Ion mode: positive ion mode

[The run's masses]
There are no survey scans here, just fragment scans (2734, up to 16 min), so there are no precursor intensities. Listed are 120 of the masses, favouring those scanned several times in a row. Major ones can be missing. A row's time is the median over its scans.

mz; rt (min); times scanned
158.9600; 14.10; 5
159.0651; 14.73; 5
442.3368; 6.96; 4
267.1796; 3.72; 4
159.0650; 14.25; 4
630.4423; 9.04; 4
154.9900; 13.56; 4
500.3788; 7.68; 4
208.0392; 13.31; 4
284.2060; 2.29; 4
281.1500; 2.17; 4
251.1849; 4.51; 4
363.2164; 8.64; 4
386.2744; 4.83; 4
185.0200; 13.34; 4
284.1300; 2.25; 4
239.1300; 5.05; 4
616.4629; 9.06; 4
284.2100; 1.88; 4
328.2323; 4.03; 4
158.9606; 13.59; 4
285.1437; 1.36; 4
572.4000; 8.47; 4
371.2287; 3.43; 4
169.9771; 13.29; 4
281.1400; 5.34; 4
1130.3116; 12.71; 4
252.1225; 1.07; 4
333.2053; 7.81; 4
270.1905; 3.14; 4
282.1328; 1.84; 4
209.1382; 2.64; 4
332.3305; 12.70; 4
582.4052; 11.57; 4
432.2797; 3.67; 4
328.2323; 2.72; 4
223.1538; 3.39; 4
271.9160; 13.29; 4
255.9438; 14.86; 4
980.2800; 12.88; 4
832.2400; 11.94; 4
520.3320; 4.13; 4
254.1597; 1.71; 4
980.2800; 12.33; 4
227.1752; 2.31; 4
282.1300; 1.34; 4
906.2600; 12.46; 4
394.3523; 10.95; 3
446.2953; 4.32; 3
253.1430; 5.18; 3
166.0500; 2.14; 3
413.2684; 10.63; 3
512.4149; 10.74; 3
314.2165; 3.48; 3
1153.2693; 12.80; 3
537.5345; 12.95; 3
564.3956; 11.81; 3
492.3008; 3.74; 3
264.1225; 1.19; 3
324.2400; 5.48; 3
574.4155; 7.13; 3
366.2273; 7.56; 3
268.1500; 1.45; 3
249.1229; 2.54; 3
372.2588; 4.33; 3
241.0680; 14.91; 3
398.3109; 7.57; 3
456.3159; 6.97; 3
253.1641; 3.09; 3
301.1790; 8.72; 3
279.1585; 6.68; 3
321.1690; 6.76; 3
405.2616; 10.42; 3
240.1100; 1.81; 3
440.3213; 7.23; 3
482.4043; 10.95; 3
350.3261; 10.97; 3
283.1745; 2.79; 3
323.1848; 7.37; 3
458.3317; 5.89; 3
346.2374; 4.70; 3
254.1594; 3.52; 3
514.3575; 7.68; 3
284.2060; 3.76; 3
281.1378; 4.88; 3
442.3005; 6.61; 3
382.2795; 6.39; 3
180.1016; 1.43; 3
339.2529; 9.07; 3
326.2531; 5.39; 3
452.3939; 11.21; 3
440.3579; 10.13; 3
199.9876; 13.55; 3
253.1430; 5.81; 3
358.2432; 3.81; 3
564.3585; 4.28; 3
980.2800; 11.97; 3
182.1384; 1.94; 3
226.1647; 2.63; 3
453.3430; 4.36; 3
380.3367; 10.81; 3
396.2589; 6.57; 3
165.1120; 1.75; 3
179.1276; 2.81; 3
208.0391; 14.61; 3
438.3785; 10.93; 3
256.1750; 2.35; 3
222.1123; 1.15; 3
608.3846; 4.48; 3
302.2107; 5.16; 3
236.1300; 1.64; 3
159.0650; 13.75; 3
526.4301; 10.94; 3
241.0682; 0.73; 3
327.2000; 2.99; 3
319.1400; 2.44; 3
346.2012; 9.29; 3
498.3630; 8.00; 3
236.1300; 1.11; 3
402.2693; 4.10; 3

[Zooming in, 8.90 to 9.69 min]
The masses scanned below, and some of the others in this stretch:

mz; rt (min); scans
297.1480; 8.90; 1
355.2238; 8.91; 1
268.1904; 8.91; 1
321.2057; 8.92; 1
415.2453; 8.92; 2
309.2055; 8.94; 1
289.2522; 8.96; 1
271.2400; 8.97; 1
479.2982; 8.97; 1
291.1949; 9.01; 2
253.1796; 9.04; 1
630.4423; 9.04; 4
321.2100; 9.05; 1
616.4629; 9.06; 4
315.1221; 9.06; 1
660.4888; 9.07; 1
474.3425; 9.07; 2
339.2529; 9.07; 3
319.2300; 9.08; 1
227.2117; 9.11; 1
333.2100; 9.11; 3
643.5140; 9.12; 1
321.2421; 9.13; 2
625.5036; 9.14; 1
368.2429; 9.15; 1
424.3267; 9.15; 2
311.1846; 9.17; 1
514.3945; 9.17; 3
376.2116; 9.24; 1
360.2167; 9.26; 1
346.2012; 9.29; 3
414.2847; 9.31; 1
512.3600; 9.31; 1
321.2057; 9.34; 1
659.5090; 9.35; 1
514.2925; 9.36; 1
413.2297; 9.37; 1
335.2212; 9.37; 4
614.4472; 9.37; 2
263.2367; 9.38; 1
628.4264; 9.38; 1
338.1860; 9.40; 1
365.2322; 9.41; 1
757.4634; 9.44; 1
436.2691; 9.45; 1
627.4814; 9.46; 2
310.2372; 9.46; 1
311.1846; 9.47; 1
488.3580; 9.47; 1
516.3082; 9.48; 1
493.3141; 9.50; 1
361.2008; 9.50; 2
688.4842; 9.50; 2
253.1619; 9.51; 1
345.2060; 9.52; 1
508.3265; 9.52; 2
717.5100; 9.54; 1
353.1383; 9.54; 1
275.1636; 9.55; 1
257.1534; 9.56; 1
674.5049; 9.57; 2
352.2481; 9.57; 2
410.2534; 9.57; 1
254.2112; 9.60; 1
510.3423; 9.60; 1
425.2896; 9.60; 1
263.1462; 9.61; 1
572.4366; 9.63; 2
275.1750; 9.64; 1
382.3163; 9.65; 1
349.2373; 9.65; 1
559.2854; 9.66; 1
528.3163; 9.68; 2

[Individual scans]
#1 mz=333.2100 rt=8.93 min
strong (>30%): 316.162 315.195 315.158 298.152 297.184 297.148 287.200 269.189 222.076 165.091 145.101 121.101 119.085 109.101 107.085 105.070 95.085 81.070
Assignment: By mass alone: 119.085 C9H11+, 109.101 C8H13+, 107.085 C8H11+, 105.070 C8H9+, 95.085 C7H11+, 81.070 C6H9+.

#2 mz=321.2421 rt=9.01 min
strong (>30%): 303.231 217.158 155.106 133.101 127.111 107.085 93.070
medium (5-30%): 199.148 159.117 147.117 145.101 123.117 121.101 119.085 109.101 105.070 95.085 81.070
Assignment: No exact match. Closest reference: FA 18:4 ([M+H]+ 277.2162), shifted by +44.0262 (+C2H4O). That gives C20H32O3 ([M+H]+). Treat the relationship as a lead only.
Peak assignments:
- 303.231 C20H31O2+
- 217.158 C15H21O+
- 155.106 C9H15O2+
- 127.111 C8H15O+
- 123.117 C9H15+
- 119.085 C9H11+
- 109.101 C8H13+
- 107.085 C8H11+
- 105.070 C8H9+
- 95.085 C7H11+
- 93.070 C7H9+
- 81.070 C6H9+

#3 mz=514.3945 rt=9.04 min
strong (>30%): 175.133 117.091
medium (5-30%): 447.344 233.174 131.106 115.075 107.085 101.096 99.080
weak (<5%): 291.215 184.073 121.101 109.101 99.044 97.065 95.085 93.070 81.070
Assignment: Likely formula C25H52O9 ([M+NH4]+, ion C25H56NO9+). Confidence 0.94. Likely class: Organooxygen compounds.
Peak assignments:
- 233.174 C12H25O4+
- 175.133 C9H19O3+
- 131.106 C7H15O2+
- 117.091 C6H13O2+
- 115.075 C6H11O2+
- 109.101 C8H13+
- 107.085 C8H11+
- 101.096 C6H13O+
- 99.080 C6H11O+
- 95.085 C7H11+
- 93.070 C7H9+
- 81.070 C6H9+

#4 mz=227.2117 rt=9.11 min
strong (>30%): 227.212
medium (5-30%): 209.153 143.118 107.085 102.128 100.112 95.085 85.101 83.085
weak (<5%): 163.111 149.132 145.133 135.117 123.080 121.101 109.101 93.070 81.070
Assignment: Likely formula C13H26N2O ([M+H]+, ion C13H27N2O+). Confidence 0.97.
Peak assignments:
- 227.212 C13H27N2O+ (precursor)
- 149.132 C11H17+
- 145.133 C7H17N2O+
- 143.118 C7H15N2O+
- 135.117 C10H15+
- 123.080 C8H11O+
- 109.101 C8H13+
- 107.085 C8H11+
- 102.128 C6H16N+
- 100.112 C6H14N+
- 95.085 C7H11+
- 93.070 C7H9+
- 85.101 C6H13+
- 83.085 C6H11+
- 81.070 C6H9+

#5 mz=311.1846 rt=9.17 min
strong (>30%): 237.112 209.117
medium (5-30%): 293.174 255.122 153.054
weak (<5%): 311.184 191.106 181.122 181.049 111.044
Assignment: Likely formula C17H26O5 ([M+H]+, ion C17H27O5+). Confidence 0.83.
Peak assignments:
- 311.184 C17H27O5+ (precursor)
- 293.174 C17H25O4+
- 255.122 C13H19O5+
- 237.112 C13H17O4+
- 209.117 C12H17O3+
- 191.106 C12H15O2+
- 181.049 C9H9O4+
- 153.054 C8H9O3+
- 111.044 C6H7O2+

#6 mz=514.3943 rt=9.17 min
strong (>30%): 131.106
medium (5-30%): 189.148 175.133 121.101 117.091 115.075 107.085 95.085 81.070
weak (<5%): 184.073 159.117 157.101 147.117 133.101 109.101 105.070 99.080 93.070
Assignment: Likely formula C25H52O9 ([M+NH4]+, ion C25H56NO9+). Confidence 0.94. Likely class: Organooxygen compounds.
Peak assignments:
- 189.148 C10H21O3+
- 175.133 C9H19O3+
- 131.106 C7H15O2+
- 117.091 C6H13O2+
- 115.075 C6H11O2+
- 109.101 C8H13+
- 107.085 C8H11+
- 95.085 C7H11+
- 93.070 C7H9+
- 81.070 C6H9+

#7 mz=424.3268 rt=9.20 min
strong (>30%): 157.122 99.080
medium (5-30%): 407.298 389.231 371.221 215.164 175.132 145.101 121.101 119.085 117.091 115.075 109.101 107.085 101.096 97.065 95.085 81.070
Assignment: Tentatively C=CCOCC(C)OCC(C)OCC(C)OCC(C)OCC(C)OCC(C)O or a related isomer (C21H42O7, [M+NH4]+). Confidence 0.50. Likely class: Organooxygen compounds.
Peak assignments:
- 407.298 C21H43O7+
- 215.164 C12H23O3+
- 175.132 C9H19O3+
- 157.122 C9H17O2+
- 119.085 C9H11+
- 117.091 C6H13O2+
- 115.075 C6H11O2+
- 109.101 C8H13+
- 107.085 C8H11+
- 101.096 C6H13O+
- 99.080 C6H11O+
- 97.065 C6H9O+
- 95.085 C7H11+
- 81.070 C6H9+
Possible structures for C21H42O7 [M+NH4]+ (probability):
- C=CCOCC(C)OCC(C)OCC(C)OCC(C)OCC(C)OCC(C)O 0.41
- not listed 0.59

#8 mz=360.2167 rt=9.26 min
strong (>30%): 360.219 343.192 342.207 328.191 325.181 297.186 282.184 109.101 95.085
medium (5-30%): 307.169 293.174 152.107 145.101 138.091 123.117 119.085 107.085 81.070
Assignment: Losses from the precursor: CH4O to 328.191. By mass alone: 152.107 C9H14NO+, 138.091 C8H12NO+, 123.117 C9H15+, 119.085 C9H11+, 109.101 C8H13+, 107.085 C8H11+, 95.085 C7H11+, 81.070 C6H9+.

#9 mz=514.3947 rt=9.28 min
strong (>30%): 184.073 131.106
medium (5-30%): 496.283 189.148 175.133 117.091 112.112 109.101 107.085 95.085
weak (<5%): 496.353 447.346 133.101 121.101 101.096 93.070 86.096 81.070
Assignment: By mass alone: 131.106 C7H15O2+, 117.091 C6H13O2+, 112.112 C7H14N+, 109.101 C8H13+, 107.085 C8H11+, 95.085 C7H11+.

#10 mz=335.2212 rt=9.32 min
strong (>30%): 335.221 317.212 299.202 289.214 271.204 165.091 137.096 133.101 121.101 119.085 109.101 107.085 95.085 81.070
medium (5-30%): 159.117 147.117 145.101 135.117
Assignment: Likely formula C20H30O4 ([M+H]+, ion C20H31O4+). Confidence 0.84.
Peak assignments:
- 335.221 C20H31O4+ (precursor)
- 271.204 C19H27O+
- 165.091 C10H13O2+
- 137.096 C9H13O+
- 135.117 C10H15+
- 119.085 C9H11+
- 109.101 C8H13+
- 107.085 C8H11+
- 95.085 C7H11+
- 81.070 C6H9+
Possible structures for C20H30O4 [M+H]+ (probability):
- Agathic acid, C=C1CCC2C(C)(C(=O)O)CCCC2(C)C1CCC(C)=CC(=O)O 0.19
- CC1(C(=O)O)CCCC2(C)C3CCC4CC3(CCC12)CC4C(=O)O 0.15
- CC1(O)C(=O)C23CCC4C(C)(C(=O)O)CCCC4(C)C2CCC1C3 0.07
- C=CC1(C)CC(O)C2(CCC3C(C)(C(=O)O)CCCC3(C)C2=O)C1 0.05
- not listed 0.54

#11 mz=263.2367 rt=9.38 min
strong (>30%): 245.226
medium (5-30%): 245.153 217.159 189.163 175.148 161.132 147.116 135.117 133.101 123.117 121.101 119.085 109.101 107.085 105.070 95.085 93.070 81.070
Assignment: The ion is C18H31O+. Confidence 1.00.
Peak assignments:
- 245.226 C18H29+
- 189.163 C14H21+
- 175.148 C13H19+
- 161.132 C12H17+
- 135.117 C10H15+
- 123.117 C9H15+
- 119.085 C9H11+
- 109.101 C8H13+
- 107.085 C8H11+
- 105.070 C8H9+
- 95.085 C7H11+
- 93.070 C7H9+
- 81.070 C6H9+

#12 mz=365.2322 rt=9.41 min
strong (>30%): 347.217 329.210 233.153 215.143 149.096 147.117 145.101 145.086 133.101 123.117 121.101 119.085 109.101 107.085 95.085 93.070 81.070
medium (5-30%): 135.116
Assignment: Likely formula C21H32O5 ([M+H]+, ion C21H33O5+). Confidence 0.82.
Peak assignments:
- 329.210 C21H29O3+
- 233.153 C15H21O2+
- 215.143 C15H19O+
- 149.096 C10H13O+
- 135.116 C10H15+
- 123.117 C9H15+
- 119.085 C9H11+
- 109.101 C8H13+
- 107.085 C8H11+
- 95.085 C7H11+
- 93.070 C7H9+
- 81.070 C6H9+

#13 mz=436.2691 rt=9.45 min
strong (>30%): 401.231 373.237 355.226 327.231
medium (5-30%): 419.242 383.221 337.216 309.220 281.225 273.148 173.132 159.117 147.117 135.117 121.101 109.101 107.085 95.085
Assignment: Tentatively CC(C)C1=CC23CCC4C(C)(C(=O)O)CCCC4(C)C2CC1C(C(=O)O)C3C(=O)O or a related isomer (C24H34O6, [M+NH4]+). Confidence 0.51.
Peak assignments:
- 419.242 C24H35O6+
- 401.231 C24H33O5+
- 383.221 C24H31O4+
- 373.237 C23H33O4+
- 355.226 C23H31O3+
- 337.216 C23H29O2+
- 327.231 C22H31O2+
- 309.220 C22H29O+
- 281.225 C21H29+
- 273.148 C17H21O3+
- 173.132 C13H17+
- 135.117 C10H15+
- 109.101 C8H13+
- 107.085 C8H11+
- 95.085 C7H11+
Possible structures for C24H34O6 [M+NH4]+ (probability):
- CC(C)C1=CC23CCC4C(C)(C(=O)O)CCCC4(C)C2CC1C(C(=O)O)C3C(=O)O 0.36
- CC(C)C1=CC23CCC4C(C)(C(=O)O)CCCC4(C)C2CC1C(OC=O)C3C(=O)O 0.06
- CC(C)C12C=C3C(CC4C(C)(C(=O)O)CCCC4(C)C3CC1)C(C(=O)O)C2C(=O)O 0.04
- not listed 0.54

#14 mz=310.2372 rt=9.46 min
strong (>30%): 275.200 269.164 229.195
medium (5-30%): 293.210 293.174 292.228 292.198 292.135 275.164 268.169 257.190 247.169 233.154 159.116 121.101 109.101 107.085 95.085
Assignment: Likely formula C18H28O3 ([M+NH4]+, ion C18H32NO3+). Confidence 0.94.
Peak assignments:
- 293.210 C18H29O3+
- 275.200 C18H27O2+
- 257.190 C18H25O+
- 247.169 C16H23O2+
- 233.154 C15H21O2+
- 229.195 C17H25+
- 109.101 C8H13+
- 107.085 C8H11+
- 95.085 C7H11+

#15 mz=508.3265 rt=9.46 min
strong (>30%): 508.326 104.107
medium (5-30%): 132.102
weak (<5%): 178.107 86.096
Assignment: [M+H]+ of C28H45NO7; probably CCC=CCC=CCC=CCC=CCC=CCC(=O)OCC(O)COC(OCC[N+](C)(C)C)C(=O)[O-] or a near isomer. Confidence 0.71.
Peak assignments:
- 508.326 C28H46NO7+ (precursor)
- 178.107 C7H16NO4+
- 132.102 C6H14NO2+
- 104.107 C5H14NO+
- 86.096 C5H12N+

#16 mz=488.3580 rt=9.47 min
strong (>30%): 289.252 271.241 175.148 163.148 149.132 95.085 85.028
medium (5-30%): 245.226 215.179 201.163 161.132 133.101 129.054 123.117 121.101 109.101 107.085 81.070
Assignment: Likely formula C26H46O7 ([M+NH4]+, ion C26H50NO7+). Confidence 0.96.
Peak assignments:
- 245.226 C18H29+
- 215.179 C16H23+
- 201.163 C15H21+
- 175.148 C13H19+
- 163.148 C12H19+
- 161.132 C12H17+
- 149.132 C11H17+
- 129.054 C6H9O3+
- 123.117 C9H15+
- 109.101 C8H13+
- 107.085 C8H11+
- 95.085 C7H11+
- 85.028 C4H5O2+
- 81.070 C6H9+

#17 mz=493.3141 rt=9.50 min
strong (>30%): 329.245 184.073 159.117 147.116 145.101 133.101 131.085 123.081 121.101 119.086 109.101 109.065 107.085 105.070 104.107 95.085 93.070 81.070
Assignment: Appears at about the same time as scan 16, and the two masses fit one molecule, C26H46O7, as [M+NH4]+ there and [M+Na]+ here. From this scan alone: By mass alone: 131.085 C10H11+, 123.081 C8H11O+, 119.086 C9H11+, 109.101 C8H13+, 109.065 C7H9O+, 107.085 C8H11+, 105.070 C8H9+, 104.107 C5H14NO+, 95.085 C7H11+, 93.070 C7H9+, 81.070 C6H9+. Commonly read as 104.107 (choline), though other structures fit.

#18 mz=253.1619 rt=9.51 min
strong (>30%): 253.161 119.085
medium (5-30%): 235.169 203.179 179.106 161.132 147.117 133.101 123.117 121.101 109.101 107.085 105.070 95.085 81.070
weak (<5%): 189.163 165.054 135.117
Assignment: Ion formula probably C15H25OS+. Confidence 0.58.
Peak assignments:
- 253.161 C15H25OS+ (precursor)
- 203.179 C15H23+
- 189.163 C14H21+
- 161.132 C12H17+
- 135.117 C10H15+
- 123.117 C9H15+
- 119.085 C9H11+
- 109.101 C8H13+
- 107.085 C8H11+
- 105.070 C8H9+
- 95.085 C7H11+
- 81.070 C6H9+

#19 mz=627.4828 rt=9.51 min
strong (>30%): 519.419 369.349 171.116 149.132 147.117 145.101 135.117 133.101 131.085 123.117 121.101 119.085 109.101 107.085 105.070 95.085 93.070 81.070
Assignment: Likely formula C36H66O8 ([M+H]+, ion C36H67O8+). Confidence 0.83.
Peak assignments:
- 171.116 C13H15+
- 149.132 C11H17+
- 135.117 C10H15+
- 131.085 C10H11+
- 123.117 C9H15+
- 119.085 C9H11+
- 109.101 C8H13+
- 107.085 C8H11+
- 105.070 C8H9+
- 95.085 C7H11+
- 93.070 C7H9+
- 81.070 C6H9+

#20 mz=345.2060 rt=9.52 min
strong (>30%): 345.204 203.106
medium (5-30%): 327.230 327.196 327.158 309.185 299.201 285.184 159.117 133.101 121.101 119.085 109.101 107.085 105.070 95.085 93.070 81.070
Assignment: The ion is C21H29O4+. Confidence 1.00. Likely class: Prenol lipids.
Peak assignments:
- 345.204 C21H29O4+ (precursor)
- 327.196 C21H27O3+
- 309.185 C21H25O2+
- 299.201 C20H27O2+
- 285.184 C19H25O2+
- 203.106 C13H15O2+
- 119.085 C9H11+
- 109.101 C8H13+
- 107.085 C8H11+
- 105.070 C8H9+
- 95.085 C7H11+
- 93.070 C7H9+
- 81.070 C6H9+

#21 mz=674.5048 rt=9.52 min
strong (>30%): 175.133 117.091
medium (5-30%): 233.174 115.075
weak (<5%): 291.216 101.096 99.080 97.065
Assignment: [M+NH4]+ of C33H68O12, probably PPG (11), CC(O)COC(C)COC(C)COC(C)COC(C)COC(C)COC(C)COC(C)COC(C)COC(C)COC(C)CO. Confidence 0.71. Likely class: Organooxygen compounds.
Peak assignments:
- 233.174 C12H25O4+
- 175.133 C9H19O3+
- 117.091 C6H13O2+
- 115.075 C6H11O2+
- 101.096 C6H13O+
- 99.080 C6H11O+
Possible structures for C33H68O12 [M+NH4]+ (probability):
- PPG (11), CC(O)COC(C)COC(C)COC(C)COC(C)COC(C)COC(C)COC(C)COC(C)COC(C)COC(C)CO 0.71
- not listed 0.29

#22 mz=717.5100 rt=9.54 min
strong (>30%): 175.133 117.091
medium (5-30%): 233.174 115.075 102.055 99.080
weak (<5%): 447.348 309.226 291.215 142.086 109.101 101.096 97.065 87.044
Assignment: By mass alone: 117.091 C6H13O2+, 115.075 C6H11O2+, 102.055 C4H8NO2+, 99.080 C6H11O+.

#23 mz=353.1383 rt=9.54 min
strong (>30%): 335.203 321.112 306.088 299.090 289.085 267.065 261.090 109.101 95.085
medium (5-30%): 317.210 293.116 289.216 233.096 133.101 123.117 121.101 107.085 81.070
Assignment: Ion formula probably C21H21O5+. Confidence 0.79.
Peak assignments:
- 321.112 C20H17O4+
- 306.088 C19H14O4+•
- 299.090 C17H15O5+
- 293.116 C19H17O3+
- 289.085 C19H13O3+
- 267.065 C16H11O4+
- 261.090 C18H13O2+
- 233.096 C17H13O+
- 123.117 C9H15+
- 109.101 C8H13+
- 107.085 C8H11+
- 95.085 C7H11+
- 81.070 C6H9+

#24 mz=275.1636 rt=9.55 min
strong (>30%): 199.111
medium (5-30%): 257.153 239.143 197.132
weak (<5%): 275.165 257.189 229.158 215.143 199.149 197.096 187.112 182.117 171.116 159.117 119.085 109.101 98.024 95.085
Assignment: The ion is C17H23O3+. Confidence 1.00.
Peak assignments:
- 275.165 C17H23O3+ (precursor)
- 257.153 C17H21O2+
- 239.143 C17H19O+
- 199.111 C14H15O+
- 197.132 C15H17+
- 197.096 C14H13O+
- 187.112 C13H15O+
- 109.101 C8H13+

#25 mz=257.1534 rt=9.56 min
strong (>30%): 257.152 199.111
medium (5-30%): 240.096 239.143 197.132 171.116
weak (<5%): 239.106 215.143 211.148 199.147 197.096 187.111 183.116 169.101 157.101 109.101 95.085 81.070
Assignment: The ion is C17H21O2+. Confidence 0.99.
Peak assignments:
- 257.152 C17H21O2+ (precursor)
- 239.143 C17H19O+
- 215.143 C15H19O+
- 211.148 C16H19+
- 199.147 C15H19+
- 199.111 C14H15O+
- 197.132 C15H17+
- 197.096 C14H13O+
- 187.111 C13H15O+
- 171.116 C13H15+
- 157.101 C12H13+
- 95.085 C7H11+

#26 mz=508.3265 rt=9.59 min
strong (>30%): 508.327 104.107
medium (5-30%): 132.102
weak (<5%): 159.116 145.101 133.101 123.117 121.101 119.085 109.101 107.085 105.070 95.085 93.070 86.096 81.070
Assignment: Tentatively CCC=CCC=CCC=CCC=CCC=CCC(=O)OCC(O)COC(OCC[N+](C)(C)C)C(=O)[O-] or a related isomer (C28H45NO7, [M+H]+). Confidence 0.67.
Peak assignments:
- 508.327 C28H46NO7+ (precursor)
- 132.102 C6H14NO2+
- 109.101 C8H13+
- 104.107 C5H14NO+
- 95.085 C7H11+

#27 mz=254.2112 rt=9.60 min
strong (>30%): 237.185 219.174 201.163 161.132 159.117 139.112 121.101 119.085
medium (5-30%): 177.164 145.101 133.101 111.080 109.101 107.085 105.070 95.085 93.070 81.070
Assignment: The ion is C15H28NO2+. Confidence 1.00.
Peak assignments:
- 237.185 C15H25O2+
- 219.174 C15H23O+
- 201.163 C15H21+
- 177.164 C13H21+
- 161.132 C12H17+
- 139.112 C9H15O+
- 119.085 C9H11+
- 111.080 C7H11O+
- 109.101 C8H13+
- 107.085 C8H11+
- 105.070 C8H9+
- 95.085 C7H11+
- 93.070 C7H9+
- 81.070 C6H9+

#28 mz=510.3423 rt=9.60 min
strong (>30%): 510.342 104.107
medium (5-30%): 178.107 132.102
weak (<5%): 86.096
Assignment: The ion is C28H48NO7+. Confidence 0.91. Likely class: Fatty Acyls.
Peak assignments:
- 510.342 C28H48NO7+ (precursor)
- 178.107 C7H16NO4+
- 132.102 C6H14NO2+
- 104.107 C5H14NO+
- 86.096 C5H12N+

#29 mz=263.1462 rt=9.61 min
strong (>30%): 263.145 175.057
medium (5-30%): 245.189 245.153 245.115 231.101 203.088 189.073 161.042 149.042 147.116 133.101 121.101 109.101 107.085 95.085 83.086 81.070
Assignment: Likely formula C16H22OS ([M+H]+, ion C16H23OS+). Confidence 0.74.
Peak assignments:
- 263.145 C16H23OS+ (precursor)
- 203.088 C13H15S+
- 189.073 C12H13S+
- 175.057 C11H11S+
- 161.042 C10H9S+
- 149.042 C9H9S+
- 109.101 C8H13+
- 107.085 C8H11+
- 95.085 C7H11+
- 83.086 C6H11+
- 81.070 C6H9+
Possible structures for C16H22OS [M+H]+ (probability):
- CC1(C)CCCC2(C)c3ccccc3S(=O)CC12 (in silico) 0.11
- not listed 0.89

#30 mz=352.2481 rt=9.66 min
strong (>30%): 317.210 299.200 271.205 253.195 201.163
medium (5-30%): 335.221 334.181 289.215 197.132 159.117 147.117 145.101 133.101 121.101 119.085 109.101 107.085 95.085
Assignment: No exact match. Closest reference: Isolactarorufin, CC1(C)CC2C(C1)C(C)(O)C13CC1(COC3=O)C2O ([M+NH4]+ 284.1856), shifted by +68.0626 (+C5H8). Likely C20H30O4, observed as [M+NH4]+. Treat the relationship as a lead only.
Peak assignments:
- 335.221 C20H31O4+
- 317.210 C20H29O3+
- 299.200 C20H27O2+
- 289.215 C19H29O2+
- 271.205 C19H27O+
- 253.195 C19H25+
- 201.163 C15H21+
- 119.085 C9H11+
- 107.085 C8H11+
- 95.085 C7H11+

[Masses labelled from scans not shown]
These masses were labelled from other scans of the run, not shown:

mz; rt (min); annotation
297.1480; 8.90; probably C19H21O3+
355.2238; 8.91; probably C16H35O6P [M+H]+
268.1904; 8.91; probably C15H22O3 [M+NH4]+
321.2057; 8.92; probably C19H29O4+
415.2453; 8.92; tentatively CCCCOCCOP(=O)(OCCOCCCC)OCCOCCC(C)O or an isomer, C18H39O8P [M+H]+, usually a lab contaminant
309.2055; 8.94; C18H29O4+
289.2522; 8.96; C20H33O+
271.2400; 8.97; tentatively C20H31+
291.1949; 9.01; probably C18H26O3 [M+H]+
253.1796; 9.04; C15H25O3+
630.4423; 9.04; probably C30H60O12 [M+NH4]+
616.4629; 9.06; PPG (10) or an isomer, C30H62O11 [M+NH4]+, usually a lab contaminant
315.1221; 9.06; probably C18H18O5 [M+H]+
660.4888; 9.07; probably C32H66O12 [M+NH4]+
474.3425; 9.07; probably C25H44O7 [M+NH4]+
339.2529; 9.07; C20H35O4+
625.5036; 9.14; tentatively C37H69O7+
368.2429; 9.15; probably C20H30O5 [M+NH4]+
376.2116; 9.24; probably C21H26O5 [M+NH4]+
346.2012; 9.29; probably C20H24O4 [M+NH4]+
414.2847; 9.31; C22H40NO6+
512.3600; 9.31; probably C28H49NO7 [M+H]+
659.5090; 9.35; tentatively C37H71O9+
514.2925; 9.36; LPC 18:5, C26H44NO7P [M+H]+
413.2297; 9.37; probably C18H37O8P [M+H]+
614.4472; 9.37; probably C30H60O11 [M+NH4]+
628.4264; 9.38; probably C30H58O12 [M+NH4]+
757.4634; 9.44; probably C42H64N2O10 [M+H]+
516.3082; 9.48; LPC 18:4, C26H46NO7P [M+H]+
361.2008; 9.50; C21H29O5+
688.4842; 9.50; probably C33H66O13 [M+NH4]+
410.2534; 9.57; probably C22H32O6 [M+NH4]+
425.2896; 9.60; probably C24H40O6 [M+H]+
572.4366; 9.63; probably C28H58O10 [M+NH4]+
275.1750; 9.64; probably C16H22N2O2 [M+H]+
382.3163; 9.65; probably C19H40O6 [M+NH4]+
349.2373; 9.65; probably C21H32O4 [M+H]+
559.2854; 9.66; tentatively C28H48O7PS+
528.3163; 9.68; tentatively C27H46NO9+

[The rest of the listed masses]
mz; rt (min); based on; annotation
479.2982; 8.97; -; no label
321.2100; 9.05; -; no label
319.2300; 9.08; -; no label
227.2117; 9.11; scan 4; probably C13H26N2O [M+H]+
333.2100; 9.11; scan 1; no label
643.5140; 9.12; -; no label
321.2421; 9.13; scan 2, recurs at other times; probably C20H32O3 [M+H]+ (perhaps background, or a peak's tail)
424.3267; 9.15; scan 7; tentatively C=CCOCC(C)OCC(C)OCC(C)OCC(C)OCC(C)OCC(C)O or an isomer, C21H42O7 [M+NH4]+, usually a lab contaminant
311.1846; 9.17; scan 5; probably C17H26O5 [M+H]+
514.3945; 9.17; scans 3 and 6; probably C25H52O9 [M+NH4]+
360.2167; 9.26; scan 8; no label
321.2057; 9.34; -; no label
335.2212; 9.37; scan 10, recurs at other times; probably C20H30O4 [M+H]+ (perhaps background, or a peak's tail)
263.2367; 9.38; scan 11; C18H31O+
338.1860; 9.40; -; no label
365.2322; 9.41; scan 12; probably C21H32O5 [M+H]+
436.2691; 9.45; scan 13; tentatively CC(C)C1=CC23CCC4C(C)(C(=O)O)CCCC4(C)C2CC1C(C(=O)O)C3C(=O)O or an isomer, C24H34O6 [M+NH4]+
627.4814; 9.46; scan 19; probably C36H66O8 [M+H]+
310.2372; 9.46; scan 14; probably C18H28O3 [M+NH4]+
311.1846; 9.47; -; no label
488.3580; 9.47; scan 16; probably C26H46O7 [M+NH4]+
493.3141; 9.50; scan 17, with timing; probably [M+Na]+ of the molecule that gives 488.3580 (C26H46O7)
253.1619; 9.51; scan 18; tentatively C15H25OS+
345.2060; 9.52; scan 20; C21H29O4+
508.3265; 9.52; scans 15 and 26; likely CCC=CCC=CCC=CCC=CCC=CCC(=O)OCC(O)COC(OCC[N+](C)(C)C)C(=O)[O-] or an isomer, C28H45NO7 [M+H]+
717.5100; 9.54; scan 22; no label
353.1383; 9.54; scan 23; tentatively C21H21O5+
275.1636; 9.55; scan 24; C17H23O3+
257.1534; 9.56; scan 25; C17H21O2+
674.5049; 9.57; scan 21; likely PPG (11), C33H68O12 [M+NH4]+, usually a lab contaminant
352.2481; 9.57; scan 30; probably C20H30O4 [M+NH4]+
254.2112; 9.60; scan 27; C15H28NO2+
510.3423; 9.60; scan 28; C28H48NO7+
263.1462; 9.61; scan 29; probably C16H22OS [M+H]+

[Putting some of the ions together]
- At 9.47 min, 2 masses probably come from one molecule, C26H46O7: 488.3580 [M+NH4]+ and 493.3141 [M+Na]+.